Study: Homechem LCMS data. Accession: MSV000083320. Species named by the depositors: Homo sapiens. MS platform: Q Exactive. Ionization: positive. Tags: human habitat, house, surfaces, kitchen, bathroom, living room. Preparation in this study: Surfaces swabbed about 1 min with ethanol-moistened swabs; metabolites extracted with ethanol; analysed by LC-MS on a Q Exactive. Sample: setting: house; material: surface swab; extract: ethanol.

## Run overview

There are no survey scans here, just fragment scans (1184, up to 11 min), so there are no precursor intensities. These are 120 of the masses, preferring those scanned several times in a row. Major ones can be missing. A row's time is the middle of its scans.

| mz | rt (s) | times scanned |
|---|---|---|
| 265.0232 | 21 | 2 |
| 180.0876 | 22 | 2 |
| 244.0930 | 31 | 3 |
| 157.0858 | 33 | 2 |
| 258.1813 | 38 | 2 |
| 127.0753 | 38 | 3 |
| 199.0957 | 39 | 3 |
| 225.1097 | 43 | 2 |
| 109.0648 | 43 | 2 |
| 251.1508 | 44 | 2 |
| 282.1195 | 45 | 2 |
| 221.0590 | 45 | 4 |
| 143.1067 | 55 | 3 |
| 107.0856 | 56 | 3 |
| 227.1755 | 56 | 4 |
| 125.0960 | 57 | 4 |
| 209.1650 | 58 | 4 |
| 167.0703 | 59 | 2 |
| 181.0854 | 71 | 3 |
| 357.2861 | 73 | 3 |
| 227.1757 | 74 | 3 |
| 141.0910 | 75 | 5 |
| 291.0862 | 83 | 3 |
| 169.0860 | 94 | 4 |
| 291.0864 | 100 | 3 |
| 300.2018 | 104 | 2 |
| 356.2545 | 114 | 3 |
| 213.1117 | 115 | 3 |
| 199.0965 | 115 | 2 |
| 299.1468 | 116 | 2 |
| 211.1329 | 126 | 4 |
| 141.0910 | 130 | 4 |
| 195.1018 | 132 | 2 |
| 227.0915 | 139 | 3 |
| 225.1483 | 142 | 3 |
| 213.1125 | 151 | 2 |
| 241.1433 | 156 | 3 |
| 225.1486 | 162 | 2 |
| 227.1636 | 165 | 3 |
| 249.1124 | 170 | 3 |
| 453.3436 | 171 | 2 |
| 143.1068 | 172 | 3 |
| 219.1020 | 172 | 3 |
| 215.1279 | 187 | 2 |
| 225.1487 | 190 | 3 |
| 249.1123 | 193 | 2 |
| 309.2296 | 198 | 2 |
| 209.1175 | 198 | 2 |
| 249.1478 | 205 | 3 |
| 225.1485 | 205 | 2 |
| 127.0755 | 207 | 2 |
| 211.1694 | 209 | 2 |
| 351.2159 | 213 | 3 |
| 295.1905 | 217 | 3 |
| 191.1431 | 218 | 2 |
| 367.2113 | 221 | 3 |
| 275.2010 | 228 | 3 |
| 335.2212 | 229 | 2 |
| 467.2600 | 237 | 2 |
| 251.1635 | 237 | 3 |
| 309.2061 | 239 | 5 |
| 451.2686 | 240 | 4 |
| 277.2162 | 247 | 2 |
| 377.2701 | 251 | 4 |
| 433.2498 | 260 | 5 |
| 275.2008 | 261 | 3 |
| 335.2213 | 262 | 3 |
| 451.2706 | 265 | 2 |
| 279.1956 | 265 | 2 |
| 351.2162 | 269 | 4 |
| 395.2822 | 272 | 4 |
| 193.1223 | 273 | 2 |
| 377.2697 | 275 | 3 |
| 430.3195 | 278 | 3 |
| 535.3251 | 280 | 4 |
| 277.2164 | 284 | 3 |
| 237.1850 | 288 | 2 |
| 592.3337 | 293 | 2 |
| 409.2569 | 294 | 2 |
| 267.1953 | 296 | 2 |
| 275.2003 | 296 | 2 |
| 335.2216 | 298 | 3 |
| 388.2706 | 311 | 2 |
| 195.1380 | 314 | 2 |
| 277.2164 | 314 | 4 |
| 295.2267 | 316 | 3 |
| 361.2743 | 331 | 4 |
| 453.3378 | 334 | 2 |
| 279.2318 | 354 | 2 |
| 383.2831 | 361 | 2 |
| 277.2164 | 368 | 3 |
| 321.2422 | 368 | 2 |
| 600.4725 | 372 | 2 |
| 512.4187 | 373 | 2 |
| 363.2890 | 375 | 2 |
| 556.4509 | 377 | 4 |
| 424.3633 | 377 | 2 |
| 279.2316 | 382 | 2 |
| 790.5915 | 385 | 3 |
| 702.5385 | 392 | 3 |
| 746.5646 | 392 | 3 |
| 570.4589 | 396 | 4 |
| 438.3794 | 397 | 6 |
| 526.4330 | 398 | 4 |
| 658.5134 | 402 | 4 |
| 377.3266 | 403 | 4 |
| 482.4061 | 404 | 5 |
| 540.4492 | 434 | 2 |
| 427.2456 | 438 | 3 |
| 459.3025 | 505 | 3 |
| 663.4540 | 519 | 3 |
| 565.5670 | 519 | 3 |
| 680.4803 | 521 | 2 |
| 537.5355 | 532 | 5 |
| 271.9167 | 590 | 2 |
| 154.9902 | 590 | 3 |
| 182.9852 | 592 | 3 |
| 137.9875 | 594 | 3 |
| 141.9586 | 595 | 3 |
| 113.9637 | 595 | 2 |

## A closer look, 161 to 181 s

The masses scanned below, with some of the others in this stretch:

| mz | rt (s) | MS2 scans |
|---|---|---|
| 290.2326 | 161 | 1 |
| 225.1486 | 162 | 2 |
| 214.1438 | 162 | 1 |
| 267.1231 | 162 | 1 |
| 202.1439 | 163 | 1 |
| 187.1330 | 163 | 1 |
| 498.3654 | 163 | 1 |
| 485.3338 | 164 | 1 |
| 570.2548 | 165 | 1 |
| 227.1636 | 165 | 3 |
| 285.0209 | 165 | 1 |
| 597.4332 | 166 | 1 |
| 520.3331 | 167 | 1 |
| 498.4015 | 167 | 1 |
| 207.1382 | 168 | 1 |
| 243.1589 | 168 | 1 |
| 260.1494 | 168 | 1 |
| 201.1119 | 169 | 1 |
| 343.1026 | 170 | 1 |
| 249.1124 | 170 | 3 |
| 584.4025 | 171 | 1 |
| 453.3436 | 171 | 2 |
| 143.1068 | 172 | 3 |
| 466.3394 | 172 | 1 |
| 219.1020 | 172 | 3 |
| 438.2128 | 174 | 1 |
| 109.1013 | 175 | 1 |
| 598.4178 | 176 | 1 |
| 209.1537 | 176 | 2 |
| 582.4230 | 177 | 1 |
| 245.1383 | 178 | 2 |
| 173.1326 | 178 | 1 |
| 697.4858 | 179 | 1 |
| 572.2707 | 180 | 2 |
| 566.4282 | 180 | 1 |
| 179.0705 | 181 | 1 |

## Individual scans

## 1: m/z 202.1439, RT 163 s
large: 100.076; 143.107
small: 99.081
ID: Ion formula C10H20NO3+; adduct and structure open. Confidence 1.00.

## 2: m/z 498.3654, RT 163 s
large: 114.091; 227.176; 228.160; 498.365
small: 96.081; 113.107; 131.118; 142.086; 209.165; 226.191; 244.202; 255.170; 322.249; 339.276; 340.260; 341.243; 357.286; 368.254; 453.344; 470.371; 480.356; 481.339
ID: Assigned ions: 470.371 C24H48N5O4+, 228.160 C12H22NO3+, 227.176 C12H23N2O2+, 114.091 C6H12NO+. Likely formula C25H47N5O5 ([M+H]+, ion C25H48N5O5+). Confidence 0.86.
Structure candidates for C25H47N5O5 [M+H]+, most likely first:
- NC(=O)CCCCCNC(=O)CCCCCNC(=O)CCCCCNC(=O)CCCCCNC=O (in silico): 18%
- other: 82%

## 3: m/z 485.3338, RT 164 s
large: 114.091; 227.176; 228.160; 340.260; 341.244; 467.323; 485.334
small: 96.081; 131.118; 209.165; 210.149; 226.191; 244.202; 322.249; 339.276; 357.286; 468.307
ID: Fragments: 340.260 C18H34N3O3+, 227.176 C12H23N2O2+, 114.091 C6H12NO+. Likely formula C24H44N4O6 ([M+H]+, ion C24H45N4O6+). Confidence 0.92.

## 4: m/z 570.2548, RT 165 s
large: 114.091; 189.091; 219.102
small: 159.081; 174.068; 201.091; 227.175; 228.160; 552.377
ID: [M+NH4]+ of C27H36O12; a weak lead is 5'-Methoxyisolariciresinol 3alpha-O-beta-glucopyranoside, COc1cc2c(cc1O)C(c1cc(OC)c(O)c(OC)c1)C(COC1OC(CO)C(O)C(O)C1O)C(CO)C2 or something close to it. Confidence 0.53. Class: Lignan glycosides.
Structure candidates for C27H36O12 [M+NH4]+, most likely first:
- 5'-Methoxyisolariciresinol 3alpha-O-beta-glucopyranoside, COc1cc2c(cc1O)C(c1cc(OC)c(O)c(OC)c1)C(COC1OC(CO)C(O)C(O)C1O)C(CO)C2: 17%
- Lyoniside, COc1cc(C2c3c(cc(OC)c(O)c3OC)CC(CO)C2COC2OCC(O)C(O)C2O)cc(OC)c1O: 13%
- other: 70%

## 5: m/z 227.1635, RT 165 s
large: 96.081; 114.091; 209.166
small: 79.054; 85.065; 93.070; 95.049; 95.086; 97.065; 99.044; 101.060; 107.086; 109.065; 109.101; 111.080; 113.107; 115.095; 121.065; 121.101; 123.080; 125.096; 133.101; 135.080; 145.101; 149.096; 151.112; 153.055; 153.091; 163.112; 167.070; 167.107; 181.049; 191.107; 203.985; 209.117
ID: Ion formula C13H23O3+; adduct and structure open. A better scan would help confirm this. Some main peaks are unassigned, so the spectrum may be mixed.

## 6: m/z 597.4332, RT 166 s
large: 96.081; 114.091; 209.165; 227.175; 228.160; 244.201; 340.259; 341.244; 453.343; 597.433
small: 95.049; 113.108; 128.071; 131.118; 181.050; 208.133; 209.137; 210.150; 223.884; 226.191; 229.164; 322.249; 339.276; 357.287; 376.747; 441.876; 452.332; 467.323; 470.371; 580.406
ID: Likely formula C30H56N6O6 ([M+H]+, ion C30H57N6O6+). Confidence 0.88.
Structure candidates for C30H56N6O6 [M+H]+, most likely first:
- NC(=O)CCCCCNC(=O)CCCCCNC(=O)CCCCCNC(=O)CCCCCNC(=O)CCCCC(N)=O (in silico): 19%
- other: 81%

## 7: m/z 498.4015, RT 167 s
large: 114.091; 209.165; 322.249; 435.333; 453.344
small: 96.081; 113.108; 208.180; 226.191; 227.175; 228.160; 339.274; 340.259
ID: Neutral losses: C2H7N to 453.344. Fragments with one fitting formula: 114.091 C6H12NO+, 96.081 C6H10N+. No confident formula. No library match.

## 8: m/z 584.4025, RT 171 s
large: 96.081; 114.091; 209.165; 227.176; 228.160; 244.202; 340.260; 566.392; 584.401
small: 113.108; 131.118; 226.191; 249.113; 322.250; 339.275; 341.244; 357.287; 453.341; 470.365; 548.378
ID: Neutral losses: H2O to 566.392. Likely formula C29H53N5O7 ([M+H]+, ion C29H54N5O7+). Confidence 0.88.
Structure candidates for C29H53N5O7 [M+H]+, most likely first:
- NC(=O)CCCCCNC(=O)CCCCCNC(=O)CCCCCNC(=O)CCCCCNC(=O)CCCC(=O)O (in silico): 19%
- other: 81%

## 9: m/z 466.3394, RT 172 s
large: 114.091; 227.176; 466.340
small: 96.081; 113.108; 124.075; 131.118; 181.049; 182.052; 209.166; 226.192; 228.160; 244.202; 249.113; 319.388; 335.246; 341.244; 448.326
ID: Fragments with one fitting formula: 114.091 C6H12NO+, 96.081 C6H10N+. No confident formula. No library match.

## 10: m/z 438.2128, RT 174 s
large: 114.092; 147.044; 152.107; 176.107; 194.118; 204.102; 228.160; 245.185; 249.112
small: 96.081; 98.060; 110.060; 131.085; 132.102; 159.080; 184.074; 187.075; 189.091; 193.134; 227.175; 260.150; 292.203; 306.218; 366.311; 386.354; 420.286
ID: Ion formula C22H32NO8+; adduct and structure open. Confidence 0.92.

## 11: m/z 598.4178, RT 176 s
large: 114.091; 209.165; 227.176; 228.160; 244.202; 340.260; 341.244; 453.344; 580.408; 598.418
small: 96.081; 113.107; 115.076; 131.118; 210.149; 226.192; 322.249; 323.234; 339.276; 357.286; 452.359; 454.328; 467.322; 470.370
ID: Neutral losses: H2O to 580.408. Likely formula C30H55N5O7 ([M+H]+, ion C30H56N5O7+). Confidence 0.82.
Structure candidates for C30H55N5O7 [M+H]+, most likely first:
- NC(=O)CCCCCNC(=O)CCCCCNC(=O)CCCCCNC(=O)CCCCCNC(=O)CCCCC(=O)O (in silico): 10%
- other: 90%

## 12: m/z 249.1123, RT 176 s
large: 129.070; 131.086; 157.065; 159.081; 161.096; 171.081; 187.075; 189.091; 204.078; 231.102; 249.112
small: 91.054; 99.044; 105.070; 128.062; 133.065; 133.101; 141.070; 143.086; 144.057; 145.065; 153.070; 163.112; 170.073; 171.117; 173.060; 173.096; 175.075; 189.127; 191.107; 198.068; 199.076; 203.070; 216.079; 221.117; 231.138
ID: Ion formula C14H17O4+; adduct and structure open. May be an in-source fragment. Confidence 1.00.

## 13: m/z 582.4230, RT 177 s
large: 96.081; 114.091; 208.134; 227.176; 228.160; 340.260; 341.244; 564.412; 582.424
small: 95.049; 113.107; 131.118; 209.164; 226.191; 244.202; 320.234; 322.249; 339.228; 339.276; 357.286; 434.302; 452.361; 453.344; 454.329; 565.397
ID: Neutral losses: H2O to 564.412. Assigned product ions: 564.412 C30H54N5O5+, 114.091 C6H12NO+. Likely formula C30H55N5O6 ([M+H]+, ion C30H56N5O6+). Confidence 0.71.

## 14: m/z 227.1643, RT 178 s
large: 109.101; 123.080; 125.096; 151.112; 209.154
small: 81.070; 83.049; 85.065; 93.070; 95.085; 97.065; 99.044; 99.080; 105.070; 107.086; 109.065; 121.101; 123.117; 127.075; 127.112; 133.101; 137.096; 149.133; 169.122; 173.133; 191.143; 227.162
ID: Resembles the [M+H-H2O]+ spectrum of 10-Hydroxydecanoic acid (O=C(O)CCCCCCCCCO, m/z 171.1380); the precursor differs by +C3H4O. That gives C13H23O3+. The link is tentative.

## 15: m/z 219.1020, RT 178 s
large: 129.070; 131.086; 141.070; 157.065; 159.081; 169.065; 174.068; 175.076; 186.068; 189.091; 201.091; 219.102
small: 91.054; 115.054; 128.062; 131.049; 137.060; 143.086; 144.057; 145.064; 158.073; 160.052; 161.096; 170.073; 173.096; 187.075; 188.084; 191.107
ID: Ion formula C13H15O3+; adduct and structure open. Confidence 1.00.

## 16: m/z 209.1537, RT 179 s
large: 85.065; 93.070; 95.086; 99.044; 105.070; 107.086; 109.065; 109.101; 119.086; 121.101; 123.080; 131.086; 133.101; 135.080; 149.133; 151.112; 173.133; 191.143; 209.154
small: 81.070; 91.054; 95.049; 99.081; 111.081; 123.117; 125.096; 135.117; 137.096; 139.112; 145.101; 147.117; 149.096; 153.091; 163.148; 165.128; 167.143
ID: Ion formula C13H21O2+; adduct and structure open. Confidence 1.00.

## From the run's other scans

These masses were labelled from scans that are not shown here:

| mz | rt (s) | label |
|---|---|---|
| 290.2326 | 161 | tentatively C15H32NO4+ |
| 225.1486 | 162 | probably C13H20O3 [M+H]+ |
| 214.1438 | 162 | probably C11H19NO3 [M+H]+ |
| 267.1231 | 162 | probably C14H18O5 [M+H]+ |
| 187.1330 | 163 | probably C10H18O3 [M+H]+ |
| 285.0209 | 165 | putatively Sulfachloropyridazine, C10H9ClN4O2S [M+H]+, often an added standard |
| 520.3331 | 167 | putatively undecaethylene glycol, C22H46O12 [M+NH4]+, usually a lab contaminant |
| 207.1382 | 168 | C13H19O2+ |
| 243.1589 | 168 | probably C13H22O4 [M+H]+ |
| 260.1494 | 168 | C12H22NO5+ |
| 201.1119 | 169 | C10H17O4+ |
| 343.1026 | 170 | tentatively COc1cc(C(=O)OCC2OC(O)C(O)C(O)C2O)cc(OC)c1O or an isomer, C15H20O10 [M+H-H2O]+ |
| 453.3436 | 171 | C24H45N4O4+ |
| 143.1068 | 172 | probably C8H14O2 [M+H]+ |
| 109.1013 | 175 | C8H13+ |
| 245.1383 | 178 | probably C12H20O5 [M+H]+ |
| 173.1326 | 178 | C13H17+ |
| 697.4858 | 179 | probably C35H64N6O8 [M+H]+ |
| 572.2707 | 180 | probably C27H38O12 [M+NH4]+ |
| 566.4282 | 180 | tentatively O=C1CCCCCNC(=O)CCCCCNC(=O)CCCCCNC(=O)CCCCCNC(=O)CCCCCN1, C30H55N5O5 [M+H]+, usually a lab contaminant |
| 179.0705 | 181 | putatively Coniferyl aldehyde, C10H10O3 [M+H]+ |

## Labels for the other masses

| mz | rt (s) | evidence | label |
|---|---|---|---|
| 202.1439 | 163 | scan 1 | C10H20NO3+ |
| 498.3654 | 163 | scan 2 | probably C25H47N5O5 [M+H]+ |
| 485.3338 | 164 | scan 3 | probably C24H44N4O6 [M+H]+ |
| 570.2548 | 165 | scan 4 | tentatively 5'-Methoxyisolariciresinol 3alpha-O-beta-glucopyranoside or an isomer, C27H36O12 [M+NH4]+ |
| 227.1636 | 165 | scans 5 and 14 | probably C13H23O3+ (the spectrum may be mixed) |
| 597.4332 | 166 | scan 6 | probably C30H56N6O6 [M+H]+ |
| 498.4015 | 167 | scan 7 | no label |
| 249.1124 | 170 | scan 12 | C14H17O4+ |
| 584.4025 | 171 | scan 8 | probably C29H53N5O7 [M+H]+ |
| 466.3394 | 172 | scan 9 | no label |
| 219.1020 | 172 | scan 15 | C13H15O3+ |
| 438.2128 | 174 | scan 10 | C22H32NO8+ |
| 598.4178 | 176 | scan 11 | probably C30H55N5O7 [M+H]+ |
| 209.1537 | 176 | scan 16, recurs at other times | C13H21O2+ (perhaps background, or a peak's tail) |
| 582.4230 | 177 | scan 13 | probably C30H55N5O6 [M+H]+ |